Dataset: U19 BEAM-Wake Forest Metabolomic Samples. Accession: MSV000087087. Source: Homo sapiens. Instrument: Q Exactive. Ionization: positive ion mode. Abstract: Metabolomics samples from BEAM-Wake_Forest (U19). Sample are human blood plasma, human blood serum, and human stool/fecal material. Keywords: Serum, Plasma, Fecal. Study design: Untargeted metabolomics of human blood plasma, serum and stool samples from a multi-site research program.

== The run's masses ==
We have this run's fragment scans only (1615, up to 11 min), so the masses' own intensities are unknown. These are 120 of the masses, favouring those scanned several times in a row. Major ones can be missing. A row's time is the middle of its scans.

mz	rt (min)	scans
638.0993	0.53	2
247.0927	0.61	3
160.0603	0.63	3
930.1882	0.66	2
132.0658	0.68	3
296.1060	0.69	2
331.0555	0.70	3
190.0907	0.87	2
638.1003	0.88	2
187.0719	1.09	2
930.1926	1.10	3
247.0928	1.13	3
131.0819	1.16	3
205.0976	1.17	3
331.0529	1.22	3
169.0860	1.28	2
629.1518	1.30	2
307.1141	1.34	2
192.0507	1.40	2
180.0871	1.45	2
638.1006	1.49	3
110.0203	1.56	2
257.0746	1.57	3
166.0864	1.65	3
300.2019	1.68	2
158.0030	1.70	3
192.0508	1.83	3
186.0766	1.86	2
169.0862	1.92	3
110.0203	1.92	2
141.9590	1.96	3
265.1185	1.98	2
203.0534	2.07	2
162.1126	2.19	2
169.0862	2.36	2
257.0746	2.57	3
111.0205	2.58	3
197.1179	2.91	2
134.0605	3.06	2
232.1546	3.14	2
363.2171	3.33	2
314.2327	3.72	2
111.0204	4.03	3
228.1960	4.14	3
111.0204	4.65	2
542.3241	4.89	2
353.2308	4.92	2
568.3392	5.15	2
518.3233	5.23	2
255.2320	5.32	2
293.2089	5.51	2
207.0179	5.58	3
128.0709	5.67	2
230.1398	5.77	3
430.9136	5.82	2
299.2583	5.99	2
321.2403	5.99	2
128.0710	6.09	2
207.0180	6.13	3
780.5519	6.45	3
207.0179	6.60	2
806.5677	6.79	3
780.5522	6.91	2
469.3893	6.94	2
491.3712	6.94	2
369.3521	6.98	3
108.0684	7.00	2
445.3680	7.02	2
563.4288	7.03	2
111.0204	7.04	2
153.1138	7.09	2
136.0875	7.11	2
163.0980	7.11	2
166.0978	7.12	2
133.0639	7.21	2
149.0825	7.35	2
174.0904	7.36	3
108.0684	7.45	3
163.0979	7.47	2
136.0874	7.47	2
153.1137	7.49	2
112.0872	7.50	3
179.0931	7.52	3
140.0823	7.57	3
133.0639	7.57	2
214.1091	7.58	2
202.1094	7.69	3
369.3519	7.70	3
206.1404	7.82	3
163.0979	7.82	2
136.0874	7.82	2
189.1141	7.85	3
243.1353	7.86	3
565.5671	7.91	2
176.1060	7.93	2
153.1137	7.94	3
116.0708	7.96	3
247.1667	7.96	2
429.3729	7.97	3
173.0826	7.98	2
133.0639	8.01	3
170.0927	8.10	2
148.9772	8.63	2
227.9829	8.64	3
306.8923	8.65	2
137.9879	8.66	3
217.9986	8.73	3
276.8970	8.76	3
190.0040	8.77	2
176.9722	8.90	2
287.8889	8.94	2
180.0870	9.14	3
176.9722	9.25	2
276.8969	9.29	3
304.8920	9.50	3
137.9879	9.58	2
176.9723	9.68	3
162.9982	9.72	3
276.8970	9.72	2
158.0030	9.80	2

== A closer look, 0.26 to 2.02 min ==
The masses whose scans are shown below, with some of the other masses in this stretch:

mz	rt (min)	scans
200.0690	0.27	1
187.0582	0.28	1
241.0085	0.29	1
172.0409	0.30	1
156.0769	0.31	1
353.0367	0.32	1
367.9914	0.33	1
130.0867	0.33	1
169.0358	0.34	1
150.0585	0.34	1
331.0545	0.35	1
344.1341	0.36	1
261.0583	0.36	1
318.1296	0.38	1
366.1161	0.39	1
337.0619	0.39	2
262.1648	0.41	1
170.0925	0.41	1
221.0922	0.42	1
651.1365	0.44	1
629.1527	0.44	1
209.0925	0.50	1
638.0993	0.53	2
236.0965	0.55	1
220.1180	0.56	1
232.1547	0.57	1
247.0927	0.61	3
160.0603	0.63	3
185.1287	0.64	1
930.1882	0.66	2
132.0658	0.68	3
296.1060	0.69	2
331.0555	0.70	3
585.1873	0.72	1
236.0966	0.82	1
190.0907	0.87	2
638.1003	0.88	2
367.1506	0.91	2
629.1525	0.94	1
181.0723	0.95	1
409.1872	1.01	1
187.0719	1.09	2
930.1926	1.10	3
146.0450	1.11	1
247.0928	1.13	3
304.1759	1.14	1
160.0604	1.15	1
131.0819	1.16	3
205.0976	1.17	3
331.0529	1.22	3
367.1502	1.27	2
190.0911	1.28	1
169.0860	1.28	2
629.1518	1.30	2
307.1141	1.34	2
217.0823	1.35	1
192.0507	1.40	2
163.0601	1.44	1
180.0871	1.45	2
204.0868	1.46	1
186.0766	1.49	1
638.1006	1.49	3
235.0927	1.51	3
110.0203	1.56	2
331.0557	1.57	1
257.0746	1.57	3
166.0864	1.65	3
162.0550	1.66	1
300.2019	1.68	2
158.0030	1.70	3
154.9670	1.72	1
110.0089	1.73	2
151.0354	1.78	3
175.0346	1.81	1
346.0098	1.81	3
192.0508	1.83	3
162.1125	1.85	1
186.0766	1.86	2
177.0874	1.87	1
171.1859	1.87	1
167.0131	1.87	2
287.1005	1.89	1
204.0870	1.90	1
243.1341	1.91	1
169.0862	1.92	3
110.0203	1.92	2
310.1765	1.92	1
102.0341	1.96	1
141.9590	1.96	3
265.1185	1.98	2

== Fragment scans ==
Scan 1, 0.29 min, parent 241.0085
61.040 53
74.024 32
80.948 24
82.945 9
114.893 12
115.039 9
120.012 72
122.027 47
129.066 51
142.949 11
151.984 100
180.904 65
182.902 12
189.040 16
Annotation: Small ions: 74.024 C2H4NO2+.

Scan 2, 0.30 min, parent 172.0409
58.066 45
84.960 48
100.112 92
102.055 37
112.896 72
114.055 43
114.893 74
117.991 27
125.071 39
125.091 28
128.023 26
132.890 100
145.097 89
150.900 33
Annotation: Small ions: 125.071 C6H9N2O+.

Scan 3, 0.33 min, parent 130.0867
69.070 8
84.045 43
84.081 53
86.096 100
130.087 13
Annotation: Likely formula C6H11NO2 ([M+H]+, ion C6H12NO2+). Estimated probability 0.90.
Possible structures for C6H11NO2 [M+H]+ (probability):
2-iminohexanoic acid, CCCCC(=N)C(=O)O, p=0.08
2-imino-3-methylpentanoic acid, CCC(C)C(=N)C(=O)O, p=0.07
other, p=0.85
Peak assignments:
69.070 C5H9+ (loss of CH3NO2)
84.045 C4H6NO+ (loss of C2H6O)
84.081 C5H10N+ (loss of CH2O2)
86.096 C5H12N+ (loss of CO2)
130.087 C6H12NO2+ precursor

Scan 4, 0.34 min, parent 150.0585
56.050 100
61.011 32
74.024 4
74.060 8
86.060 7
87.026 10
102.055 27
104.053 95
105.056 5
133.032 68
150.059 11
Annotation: Neutral formula C5H11NO2S ([M+H]+); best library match Methionine, SMILES CSCCC(N)C(=O)O. Class: Organic acids and derivatives / Carboxylic acids and derivatives.
Peak assignments:
56.050 C3H6N+ (loss of C2H6O2S)
61.011 C2H5S+ (loss of C3H7NO2)
74.024 C2H4NO2+ (loss of C3H8S)
74.060 C3H8NO+ (loss of C2H4OS)
87.026 C4H7S+ (loss of CH5NO2)
102.055 C4H8NO2+ (loss of CH4S)
104.053 C4H10NS+ (loss of CH2O2)
133.032 C5H9O2S+ (loss of NH3)
150.059 C5H12NO2S+ precursor

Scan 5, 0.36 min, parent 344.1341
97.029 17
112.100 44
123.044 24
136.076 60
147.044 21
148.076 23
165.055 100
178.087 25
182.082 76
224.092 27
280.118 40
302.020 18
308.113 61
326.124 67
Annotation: [M+H]+ of C15H21NO8; probably N-Fructosyl tyrosine, O=C(O)C(Cc1ccc(O)cc1)NCC1(O)OC(CO)C(O)C1O or a near isomer. Estimated probability 0.84. Class: Carboxylic acids and derivatives.
Possible structures for C15H21NO8 [M+H]+ (probability):
N-Fructosyl tyrosine, O=C(O)C(Cc1ccc(O)cc1)NCC1(O)OC(CO)C(O)C1O, p=0.26
N-(1-deoxy-fructopyranos-1-yl)-tyrosine betaine, O=C(O)C(Cc1ccc(O)cc1)NCC1(O)OCC(O)C(O)C1O, p=0.15
O=C(O)C(Cc1ccc(O)cc1)NCC(=O)C(O)C(O)C(O)CO, p=0.03
other, p=0.56
Peak assignments:
97.029 C5H5O2+
123.044 C7H7O2+
136.076 C8H10NO+
147.044 C9H7O2+ (loss of C6H15NO6)
148.076 C9H10NO+ (loss of C6H12O7)
165.055 C9H9O3+ (loss of C6H13NO5)
178.087 C10H12NO2+ (loss of C5H10O6)
182.082 C9H12NO3+ (loss of C6H10O5)
224.092 C11H14NO4+ (loss of C4H8O4)
280.118 C14H18NO5+ (loss of CH2O2 + H2O)
308.113 C15H18NO6+ (loss of 2 H2O)
326.124 C15H20NO7+ (loss of H2O)

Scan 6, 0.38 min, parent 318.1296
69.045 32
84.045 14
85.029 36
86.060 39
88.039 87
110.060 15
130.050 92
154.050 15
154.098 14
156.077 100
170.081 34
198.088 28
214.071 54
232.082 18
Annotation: Likely formula C12H19N3O7 ([M+H]+, ion C12H20N3O7+). Estimated probability 0.75.
Possible structures for C12H19N3O7 [M+H]+ (probability):
O=C(O)C(Cn1ccnc1)NC1OC(CO)C(O)C(O)C1O (in silico), p=0.16
other, p=0.84
Peak assignments:
69.045 C3H5N2+
84.045 C4H6NO+
85.029 C4H5O2+
86.060 C4H8NO+
88.039 C3H6NO2+
110.060 C6H8NO+
130.050 C5H8NO3+ (loss of C7H12N2O4)
154.050 C7H8NO3+ (loss of C5H12N2O4)
154.098 C7H12N3O+ (loss of C5H8O6)
156.077 C6H10N3O2+ (loss of C6H10O5)
170.081 C8H12NO3+ (loss of C4H8N2O4)
198.088 C8H12N3O3+ (loss of C4H8O4)
214.071 C9H12NO5+ (loss of C3H8N2O2)
232.082 C9H14NO6+ (loss of C3H6N2O)

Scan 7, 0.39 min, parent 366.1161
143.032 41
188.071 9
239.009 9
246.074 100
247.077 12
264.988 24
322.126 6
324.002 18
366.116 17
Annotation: Elutes with scan 5, and together they fit one molecule, C15H21NO8, as [M+H]+ there and [M+Na]+ here. That would make the ion C15H21NNaO8+.
Possible structures for C15H21NO8 [M+Na]+ (probability):
O=CC(NC(Cc1ccc(O)cc1)C(=O)O)C(O)C(O)C(O)CO (in silico), p=0.17
NC(Cc1ccc(O)cc1)C(=O)OC(C=O)C(O)C(O)C(O)CO, p=0.03
other, p=0.80
Peak assignments:
143.032 C4H8NaO4+
188.071 C11H10NO2+
246.074 C11H13NNaO4+ (loss of C4H8O4)
322.126 C14H21NNaO6+ (loss of CO2)
366.116 C15H21NNaO8+ precursor

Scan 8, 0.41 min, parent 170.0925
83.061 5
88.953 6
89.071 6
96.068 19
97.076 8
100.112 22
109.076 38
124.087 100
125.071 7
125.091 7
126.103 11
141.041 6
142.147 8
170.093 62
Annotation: Likely formula C7H11N3O2 ([M+H]+, ion C7H12N3O2+). Estimated probability 0.96.
Peak assignments:
83.061 C4H7N2+ (loss of C3H5NO2)
89.071 C3H9N2O+ (loss of C4H3NO)
97.076 C5H9N2+ (loss of C2H3NO2)
109.076 C6H9N2+ (loss of CH3NO2)
124.087 C6H10N3+ (loss of CH2O2)
125.071 C6H9N2O+ (loss of CH3NO)
126.103 C6H12N3+ (loss of CO2)
170.093 C7H12N3O2+ precursor

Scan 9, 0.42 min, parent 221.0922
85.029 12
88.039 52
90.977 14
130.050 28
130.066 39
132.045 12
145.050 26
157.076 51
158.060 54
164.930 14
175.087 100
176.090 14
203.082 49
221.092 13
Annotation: Likely formula C11H12N2O3 ([M+H]+, ion C11H13N2O3+). Estimated probability 0.97.
Possible structures for C11H12N2O3 [M+H]+ (probability):
Oxindolylalanine, NC(CC1C(=O)Nc2ccccc21)C(=O)O, p=0.33
O=C(O)C1CC2(O)c3ccccc3NC2N1, p=0.12
O=CC1CC2(O)c3ccccc3NC2(O)N1, p=0.05
other, p=0.50
Peak assignments:
85.029 C4H5O2+ (loss of C7H8N2O)
88.039 C3H6NO2+ (loss of C8H7NO)
130.050 C5H8NO3+ (loss of C6H5N)
130.066 C9H8N+ (loss of C2H5NO3)
132.045 C8H6NO+ (loss of C3H7NO2)
157.076 C10H9N2+ (loss of CH2O2 + H2O)
158.060 C10H8NO+ (loss of CH5NO2)
175.087 C10H11N2O+ (loss of CH2O2)
203.082 C11H11N2O2+ (loss of H2O)
221.092 C11H13N2O3+ precursor

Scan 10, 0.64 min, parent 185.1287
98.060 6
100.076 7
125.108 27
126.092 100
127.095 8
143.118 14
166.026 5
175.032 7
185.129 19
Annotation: The ion is C9H17N2O2+. Estimated probability 1.00.
Peak assignments:
98.060 C5H8NO+ (loss of C4H9NO)
100.076 C5H10NO+ (loss of C4H7NO)
125.108 C7H13N2+ (loss of C2H4O2)
126.092 C7H12NO+ (loss of C2H5NO)
143.118 C7H15N2O+ (loss of C2H2O)
185.129 C9H17N2O2+ precursor

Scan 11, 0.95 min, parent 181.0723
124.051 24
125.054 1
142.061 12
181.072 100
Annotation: Likely formula C7H8N4O2 ([M+H]+, ion C7H9N4O2+). Estimated probability 0.98.
Possible structures for C7H8N4O2 [M+H]+ (probability):
Theophylline, Cn1c(=O)c2[nH]cnc2n(C)c1=O, p=0.44
Paraxanthine, Cn1c(O)nc2ncn(C)c2c1=O, p=0.13
Cn1c2ncnc-2c(O)n(C)c1=O, p=0.10
1,9-dimethyl-3H-purine-2,6-dione, Cn1c(=O)[nH]c2c(ncn2C)c1=O, p=0.03
other, p=0.30
Peak assignments:
124.051 C5H6N3O+ (loss of C2H3NO)
142.061 C5H8N3O2+ (loss of C2HN)
181.072 C7H9N4O2+ precursor

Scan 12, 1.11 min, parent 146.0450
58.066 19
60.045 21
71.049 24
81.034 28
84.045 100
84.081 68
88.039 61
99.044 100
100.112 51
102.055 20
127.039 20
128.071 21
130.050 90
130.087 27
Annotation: Tentative composition C5H8NO4+.

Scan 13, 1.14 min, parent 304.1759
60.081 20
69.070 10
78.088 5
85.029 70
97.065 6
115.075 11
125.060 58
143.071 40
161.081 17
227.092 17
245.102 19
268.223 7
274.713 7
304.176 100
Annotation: CAR 7:1;O2, C14H25NO6, [M+H]+; acylcarnitine by its class-specific fragments.
Peak assignments:
60.081 C3H10N+
69.070 C5H9+
85.029 C4H5O2+
97.065 C6H9O+
115.075 C6H11O2+ (loss of C8H15NO4)
125.060 C7H9O2+ (loss of C7H17NO4)
143.071 C7H11O3+ (loss of C7H15NO3)
161.081 C7H13O4+ (loss of C7H13NO2)
227.092 C11H15O5+
245.102 C11H17O6+ (loss of C3H9N)
304.176 C14H26NO6+ precursor

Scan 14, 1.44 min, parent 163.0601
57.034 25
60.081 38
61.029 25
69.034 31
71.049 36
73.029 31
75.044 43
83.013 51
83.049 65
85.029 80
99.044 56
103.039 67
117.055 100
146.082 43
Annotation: The ion is C6H11O5+. Estimated probability 0.99.
Peak assignments:
57.034 C3H5O+ (loss of C3H6O4)
61.029 C2H5O2+ (loss of C4H6O3)
69.034 C4H5O+ (loss of C2H6O4)
71.049 C4H7O+ (loss of C2H4O4)
73.029 C3H5O2+ (loss of C3H6O3)
75.044 C3H7O2+ (loss of C3H4O3)
83.013 C4H3O2+
83.049 C5H7O+ (loss of CH4O4)
85.029 C4H5O2+ (loss of C2H6O3)
99.044 C5H7O2+ (loss of CH2O2 + H2O)
103.039 C4H7O3+ (loss of C2H4O2)
117.055 C5H9O3+ (loss of CH2O2)

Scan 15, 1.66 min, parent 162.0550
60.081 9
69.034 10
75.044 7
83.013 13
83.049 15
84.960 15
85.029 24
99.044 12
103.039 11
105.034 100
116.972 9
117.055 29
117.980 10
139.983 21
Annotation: The ion is C9H8NO2+. Estimated probability 0.93.
Possible structures (probability):
Hippuric acid, O=C(O)CNC(=O)c1ccccc1 as [M+H-H2O]+, p=0.45
2-phenyloxazol-5(4H)-one, O=C1CN=C(c2ccccc2)O1 as [M+H]+, p=0.06
other, p=0.49
Peak assignments:
69.034 C4H5O+ (loss of C5H3NO)
83.013 C4H3O2+ (loss of C5H5N)
85.029 C4H5O2+ (loss of C5H3N)
105.034 C7H5O+ (loss of C2H3NO)

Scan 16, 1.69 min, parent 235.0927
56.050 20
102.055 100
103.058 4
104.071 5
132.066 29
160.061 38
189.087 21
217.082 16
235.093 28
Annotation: Likely Ethylenediaminetriacetic acid, O=C(O)CNCCN(CC(=O)O)CC(=O)O (C8H14N2O6, [M+H]+). Estimated probability 0.71. Class: Carboxylic acids and derivatives.
Possible structures for C8H14N2O6 [M+H]+ (probability):
Ethylenediaminetriacetic acid, O=C(O)CNCCN(CC(=O)O)CC(=O)O, p=0.71
other, p=0.29
Peak assignments:
56.050 C3H6N+ (loss of C5H9NO6)
102.055 C4H8NO2+ (*CCNCC(=O)O)
104.071 C4H10NO2+ (*CCNCC(=O)O)
132.066 C5H10NO3+ (loss of C3H5NO3)
160.061 C6H10NO4+ (*CCN(CC(=O)O)CC(=O)O)
189.087 C7H13N2O4+ (loss of CH2O2)
217.082 C8H13N2O5+ (loss of H2O)
235.093 C8H15N2O6+ precursor

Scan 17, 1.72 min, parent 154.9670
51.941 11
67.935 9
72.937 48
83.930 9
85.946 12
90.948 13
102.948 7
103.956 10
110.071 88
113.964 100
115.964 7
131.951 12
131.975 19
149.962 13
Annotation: Reads as inorganic or metal-containing ion. Estimated probability 0.80.

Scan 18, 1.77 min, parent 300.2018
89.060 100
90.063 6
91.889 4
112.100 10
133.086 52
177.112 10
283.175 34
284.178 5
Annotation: Likely Hexaethylene glycol, OCCOCCOCCOCCOCCOCCO (C12H26O7, [M+NH4]+). Estimated probability 0.70. Class: Organooxygen compounds.
Possible structures for C12H26O7 [M+NH4]+ (probability):
Hexaethylene glycol, OCCOCCOCCOCCOCCOCCO, p=0.70
other, p=0.30
Peak assignments:
89.060 C4H9O2+ (*CCOCCO)
133.086 C6H13O3+ (*CCOCCOCCO)
283.175 C12H27O7+ (loss of NH3)

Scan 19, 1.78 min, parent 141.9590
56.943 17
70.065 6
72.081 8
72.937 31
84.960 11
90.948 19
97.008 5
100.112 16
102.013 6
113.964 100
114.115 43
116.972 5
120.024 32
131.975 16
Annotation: Reads as inorganic or metal-containing ion. Estimated probability 0.80.

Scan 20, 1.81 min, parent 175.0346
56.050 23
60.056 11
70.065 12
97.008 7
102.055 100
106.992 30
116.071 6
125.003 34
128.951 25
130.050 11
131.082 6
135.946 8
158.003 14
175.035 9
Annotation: Reads as inorganic or metal-containing ion. A better scan would help confirm this. Estimated probability 0.78.

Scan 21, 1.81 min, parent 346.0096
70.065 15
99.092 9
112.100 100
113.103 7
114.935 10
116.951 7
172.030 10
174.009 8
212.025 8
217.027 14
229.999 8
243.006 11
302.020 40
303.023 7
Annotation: Mass differences fit CO2 to 302.020. Small ions: 99.092 C5H11N2+, 70.065 C4H8N+.

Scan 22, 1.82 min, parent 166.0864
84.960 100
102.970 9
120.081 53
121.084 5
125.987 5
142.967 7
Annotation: The ion is C9H12NO2+. A better scan would help confirm this. Much of the strong signal is not assigned to this ion.

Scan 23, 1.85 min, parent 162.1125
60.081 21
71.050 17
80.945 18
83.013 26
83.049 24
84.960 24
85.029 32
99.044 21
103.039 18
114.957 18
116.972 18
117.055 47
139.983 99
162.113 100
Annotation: The ion is C7H16NO3+.

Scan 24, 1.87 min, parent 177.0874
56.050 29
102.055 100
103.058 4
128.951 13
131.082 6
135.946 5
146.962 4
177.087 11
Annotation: [M+H]+ of C6H12N2O4; best candidate, uncertain: Ethylenediaminediacetic acid, O=C(O)CNCCNCC(=O)O. Estimated probability 0.65. Class: Carboxylic acids and derivatives. A better scan would help confirm this.
Possible structures for C6H12N2O4 [M+H]+ (probability):
Ethylenediaminediacetic acid, O=C(O)CNCCNCC(=O)O, p=0.65
2-amino-4-(2-aminoacetyl)oxybutanoic acid, NCC(=O)OCCC(N)C(=O)O, p=0.04
other, p=0.31
Peak assignments:
56.050 C3H6N+ (loss of C3H7NO4)
102.055 C4H8NO2+ (loss of C2H5NO2)
131.082 C5H11N2O2+ (loss of CH2O2)
177.087 C6H13N2O4+ precursor

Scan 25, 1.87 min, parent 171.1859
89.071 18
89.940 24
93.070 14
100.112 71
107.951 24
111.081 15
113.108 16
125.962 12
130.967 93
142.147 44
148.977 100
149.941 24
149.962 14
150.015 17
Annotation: The ion is C10H23N2+. A better scan would help confirm this. Much of the strong signal is not assigned to this ion.

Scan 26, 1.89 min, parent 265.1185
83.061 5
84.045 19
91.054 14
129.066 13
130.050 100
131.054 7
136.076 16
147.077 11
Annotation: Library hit: Phenylacetylglutamine; C13H16N2O4; [M+H]+; NC(=O)CCC(NC(=O)Cc1ccccc1)C(=O)O. (Organic acids and derivatives > Carboxylic acids and derivatives).
Peak assignments:
83.061 C4H7N2+ (loss of C9H10O4)
84.045 C4H6NO+ (loss of C9H11NO3)
91.054 C7H7+ benzyl/tropylium
129.066 C5H9N2O2+ (loss of C8H8O2)
130.050 C5H8NO3+ (*C(CCC(N)=O)C(=O)O)
136.076 C8H10NO+ (*NC(=O)Cc1ccccc1)
147.077 C5H11N2O3+ (*NC(CCC(N)=O)C(=O)O)

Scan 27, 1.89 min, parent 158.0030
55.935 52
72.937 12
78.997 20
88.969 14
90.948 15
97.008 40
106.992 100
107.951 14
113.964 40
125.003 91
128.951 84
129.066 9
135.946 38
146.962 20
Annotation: Probably not a sample metabolite as such: iron adduct ion, FeC5H10O2+. A better scan would help confirm this. Estimated probability 0.95.

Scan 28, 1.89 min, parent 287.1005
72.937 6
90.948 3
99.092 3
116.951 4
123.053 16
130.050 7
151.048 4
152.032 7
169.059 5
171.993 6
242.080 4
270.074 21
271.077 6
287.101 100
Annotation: Elutes with scan 26, and the two masses fit one molecule, C13H16N2O4, as [M+H]+ there and [M+Na]+ here. Likely Phenylacetylglutamine, NC(=O)CCC(NC(=O)Cc1ccccc1)C(=O)O (C13H16N2O4, [M+Na]+). Estimated probability 0.86. Class: Carboxylic acids and derivatives.
Possible structures for C13H16N2O4 [M+Na]+ (probability):
Phenylacetylglutamine, NC(=O)CCC(NC(=O)Cc1ccccc1)C(=O)O, p=0.86
other, p=0.14
Peak assignments:
99.092 C5H11N2+ (loss of C8H5NaO4)
123.053 C4H8N2NaO+ (loss of C9H8O3)
130.050 C5H8NO3+ (*C(CCC(N)=O)C(=O)O)
151.048 C5H8N2NaO2+ (loss of C8H8O2)
152.032 C5H7NNaO3+ (loss of C8H9NO)
169.059 C5H10N2NaO3+ (loss of C8H6O)
242.080 C12H13NNaO3+ (loss of CH3NO)
270.074 C13H13NNaO4+ (loss of NH3)
287.101 C13H16N2NaO4+ precursor

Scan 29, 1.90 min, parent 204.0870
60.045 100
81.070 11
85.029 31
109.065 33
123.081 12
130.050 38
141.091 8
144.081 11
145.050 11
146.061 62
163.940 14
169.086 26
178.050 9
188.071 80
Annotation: The ion is C8H14NO5+. A better scan would help confirm this. Estimated probability 0.96.
Peak assignments:
60.045 C2H6NO+ (loss of C6H8O4)
81.070 C6H9+ (loss of C2H5NO5)
85.029 C4H5O2+ (loss of C4H9NO3)
109.065 C7H9O+ (loss of CH5NO4)
130.050 C5H8NO3+ (loss of C3H6O2)
145.050 C6H9O4+ (loss of C2H5NO)

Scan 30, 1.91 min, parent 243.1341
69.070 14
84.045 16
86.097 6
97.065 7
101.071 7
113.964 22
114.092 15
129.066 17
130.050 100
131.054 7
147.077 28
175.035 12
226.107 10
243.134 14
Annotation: Likely formula C11H18N2O4 ([M+H]+, ion C11H19N2O4+). Estimated probability 0.72. Class: Carboxylic acids and derivatives.
Peak assignments:
69.070 C5H9+ (loss of C6H10N2O4)
84.045 C4H6NO+ (loss of C7H13NO3)
86.097 C5H12N+ (loss of C6H7NO4)
97.065 C6H9O+ (loss of C5H10N2O3)
101.071 C4H9N2O+ (loss of C7H10O3)
114.092 C6H12NO+ (loss of C5H7NO3)
129.066 C5H9N2O2+ (loss of C6H10O2)
130.050 C5H8NO3+ (loss of C6H11NO)
147.077 C5H11N2O3+ (loss of C6H8O)
226.107 C11H16NO4+ (loss of NH3)
243.134 C11H19N2O4+ precursor

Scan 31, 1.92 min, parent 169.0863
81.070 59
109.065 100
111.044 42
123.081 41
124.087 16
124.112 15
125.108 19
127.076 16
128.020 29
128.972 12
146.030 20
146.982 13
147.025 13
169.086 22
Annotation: Likely formula C9H12O3 ([M+H]+, ion C9H13O3+). Estimated probability 0.86.
Peak assignments:
81.070 C6H9+ (loss of C3H4O3)
109.065 C7H9O+ (loss of C2H4O2)
111.044 C6H7O2+ (loss of C3H6O)
123.081 C8H11O+ (loss of CH2O2)
127.076 C7H11O2+ (loss of C2H2O)
169.086 C9H13O3+ precursor

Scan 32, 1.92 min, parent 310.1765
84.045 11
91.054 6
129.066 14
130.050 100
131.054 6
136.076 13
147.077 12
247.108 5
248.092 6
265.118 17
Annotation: Tentative composition C15H24N3O4+. Estimated probability 0.89. Class: Carboxylic acids and derivatives.
Peak assignments:
84.045 C4H6NO+
91.054 C7H7+
129.066 C5H9N2O2+ (loss of C10H15NO2)
130.050 C5H8NO3+ (loss of C10H16N2O)
136.076 C8H10NO+ (loss of C7H14N2O3)
147.077 C5H11N2O3+ (loss of C10H13NO)
247.108 C13H15N2O3+
265.118 C13H17N2O4+ (loss of C2H7N)

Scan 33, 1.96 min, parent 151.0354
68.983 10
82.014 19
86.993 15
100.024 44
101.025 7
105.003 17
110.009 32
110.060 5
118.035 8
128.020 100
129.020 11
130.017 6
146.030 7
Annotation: Probably not a sample metabolite as such: magnesium adduct ion, MgC5H7N2O2+. Estimated probability 0.79.

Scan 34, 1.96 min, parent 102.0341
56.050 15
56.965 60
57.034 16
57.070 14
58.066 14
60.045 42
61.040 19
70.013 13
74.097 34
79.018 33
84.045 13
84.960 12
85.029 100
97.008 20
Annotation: Not annotated.

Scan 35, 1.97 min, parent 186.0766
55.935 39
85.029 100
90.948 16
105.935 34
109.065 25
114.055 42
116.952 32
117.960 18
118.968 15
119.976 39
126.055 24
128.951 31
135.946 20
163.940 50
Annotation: Tentative composition C8H12NO4+. This spectrum alone may not be enough to confirm it. Much of the strong signal is not assigned to this ion.

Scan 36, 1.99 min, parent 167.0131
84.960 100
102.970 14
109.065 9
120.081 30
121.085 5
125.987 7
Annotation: Probably not a sample metabolite as such: calcium adduct ion, CaC5H7N2O2+. Estimated probability 0.86.

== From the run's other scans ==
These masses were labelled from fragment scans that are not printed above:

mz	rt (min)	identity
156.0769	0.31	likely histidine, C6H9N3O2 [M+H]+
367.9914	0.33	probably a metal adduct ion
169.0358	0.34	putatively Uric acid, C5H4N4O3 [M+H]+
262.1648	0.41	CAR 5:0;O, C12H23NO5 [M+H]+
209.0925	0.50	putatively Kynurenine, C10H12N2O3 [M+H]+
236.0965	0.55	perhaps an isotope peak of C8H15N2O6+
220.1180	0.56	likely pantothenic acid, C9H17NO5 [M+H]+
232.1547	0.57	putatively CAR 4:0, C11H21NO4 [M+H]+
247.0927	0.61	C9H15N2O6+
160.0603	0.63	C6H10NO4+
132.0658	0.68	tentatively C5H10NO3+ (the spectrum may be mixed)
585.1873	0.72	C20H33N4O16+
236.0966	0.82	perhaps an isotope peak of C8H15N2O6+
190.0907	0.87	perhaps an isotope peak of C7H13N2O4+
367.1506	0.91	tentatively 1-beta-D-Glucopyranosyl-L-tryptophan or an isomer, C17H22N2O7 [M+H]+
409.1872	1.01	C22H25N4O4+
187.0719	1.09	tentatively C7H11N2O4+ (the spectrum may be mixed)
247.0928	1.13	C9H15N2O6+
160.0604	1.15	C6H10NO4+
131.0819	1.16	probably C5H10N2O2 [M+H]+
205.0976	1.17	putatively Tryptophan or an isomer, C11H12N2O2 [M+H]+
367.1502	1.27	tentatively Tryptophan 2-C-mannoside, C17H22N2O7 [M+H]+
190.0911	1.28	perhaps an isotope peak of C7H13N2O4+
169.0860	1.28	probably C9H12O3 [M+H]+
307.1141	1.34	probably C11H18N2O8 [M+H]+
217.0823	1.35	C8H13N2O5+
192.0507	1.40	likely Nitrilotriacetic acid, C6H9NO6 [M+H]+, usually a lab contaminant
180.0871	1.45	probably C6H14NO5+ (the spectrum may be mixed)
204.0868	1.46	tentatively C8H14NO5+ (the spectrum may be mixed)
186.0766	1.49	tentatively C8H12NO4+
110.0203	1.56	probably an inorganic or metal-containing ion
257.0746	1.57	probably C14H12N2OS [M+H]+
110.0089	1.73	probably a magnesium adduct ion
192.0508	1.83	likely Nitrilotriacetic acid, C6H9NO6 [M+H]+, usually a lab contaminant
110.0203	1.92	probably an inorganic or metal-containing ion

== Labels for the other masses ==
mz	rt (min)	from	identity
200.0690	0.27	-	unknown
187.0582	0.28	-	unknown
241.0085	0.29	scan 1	unknown
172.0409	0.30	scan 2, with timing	probably [M+Na]+ of the molecule that gives 150.0585 (putatively Methionine)
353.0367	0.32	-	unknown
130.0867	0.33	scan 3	probably C6H11NO2 [M+H]+
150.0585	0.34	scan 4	putatively Methionine, C5H11NO2S [M+H]+
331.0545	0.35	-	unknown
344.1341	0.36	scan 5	likely N-Fructosyl tyrosine or an isomer, C15H21NO8 [M+H]+
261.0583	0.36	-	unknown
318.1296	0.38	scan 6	probably C12H19N3O7 [M+H]+
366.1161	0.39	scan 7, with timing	probably [M+Na]+ of the molecule that gives 344.1341 (likely N-Fructosyl tyrosine or an isomer)
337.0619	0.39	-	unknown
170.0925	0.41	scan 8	probably C7H11N3O2 [M+H]+
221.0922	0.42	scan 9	probably C11H12N2O3 [M+H]+
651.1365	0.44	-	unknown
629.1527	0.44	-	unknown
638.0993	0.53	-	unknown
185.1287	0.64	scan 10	C9H17N2O2+
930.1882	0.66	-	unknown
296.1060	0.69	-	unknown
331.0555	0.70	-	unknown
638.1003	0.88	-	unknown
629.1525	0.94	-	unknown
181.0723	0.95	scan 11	probably C7H8N4O2 [M+H]+
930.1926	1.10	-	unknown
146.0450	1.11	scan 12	tentatively C5H8NO4+
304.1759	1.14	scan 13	CAR 7:1;O2, C14H25NO6 [M+H]+
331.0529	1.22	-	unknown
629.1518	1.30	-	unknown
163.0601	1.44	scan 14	C6H11O5+
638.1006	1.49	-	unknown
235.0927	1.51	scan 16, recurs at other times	likely Ethylenediaminetriacetic acid, C8H14N2O6 [M+H]+ (perhaps background, or a peak's tail)
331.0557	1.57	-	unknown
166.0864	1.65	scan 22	probably C9H12NO2+ (the spectrum may be mixed)
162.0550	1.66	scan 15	C9H8NO2+
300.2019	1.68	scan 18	likely Hexaethylene glycol, C12H26O7 [M+NH4]+, usually a lab contaminant
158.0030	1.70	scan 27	probably an iron adduct ion
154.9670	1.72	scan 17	probably an inorganic or metal-containing ion
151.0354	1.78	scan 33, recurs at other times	probably a magnesium adduct ion (perhaps background, or a peak's tail)
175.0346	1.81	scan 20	probably an inorganic or metal-containing ion
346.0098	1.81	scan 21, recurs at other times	unknown (perhaps background, or a peak's tail)
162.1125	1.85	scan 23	probably C7H16NO3+
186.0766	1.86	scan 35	tentatively C8H12NO4+ (the spectrum may be mixed)
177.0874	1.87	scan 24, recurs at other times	tentatively Ethylenediaminediacetic acid, C6H12N2O4 [M+H]+ (perhaps background, or a peak's tail)
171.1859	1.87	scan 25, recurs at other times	probably C10H23N2+ (the spectrum may be mixed) (perhaps background, or a peak's tail)
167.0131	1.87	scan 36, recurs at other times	probably a calcium adduct ion (perhaps background, or a peak's tail)
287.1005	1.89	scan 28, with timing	probably [M+Na]+ of the molecule that gives 265.1185 (putatively Phenylacetylglutamine)
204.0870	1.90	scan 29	probably C8H14NO5+
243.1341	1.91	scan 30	probably C11H18N2O4 [M+H]+
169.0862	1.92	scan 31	probably C9H12O3 [M+H]+
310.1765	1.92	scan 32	tentatively C15H24N3O4+
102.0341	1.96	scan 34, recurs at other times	unknown (perhaps background, or a peak's tail)
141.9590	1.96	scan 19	probably an inorganic or metal-containing ion
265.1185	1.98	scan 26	putatively Phenylacetylglutamine, C13H16N2O4 [M+H]+

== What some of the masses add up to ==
- At 0.34 min, 2 masses probably come from one molecule, putatively Methionine (C5H11NO2S): 150.0585 [M+H]+ and 172.0409 [M+Na]+.
- At 0.36 min, 2 masses probably come from one molecule, likely N-Fructosyl tyrosine or an isomer (C15H21NO8): 344.1341 [M+H]+ and 366.1161 [M+Na]+.
- At 1.98 min, 2 masses probably come from one molecule, putatively Phenylacetylglutamine (C13H16N2O4): 265.1185 [M+H]+ and 287.1005 [M+Na]+.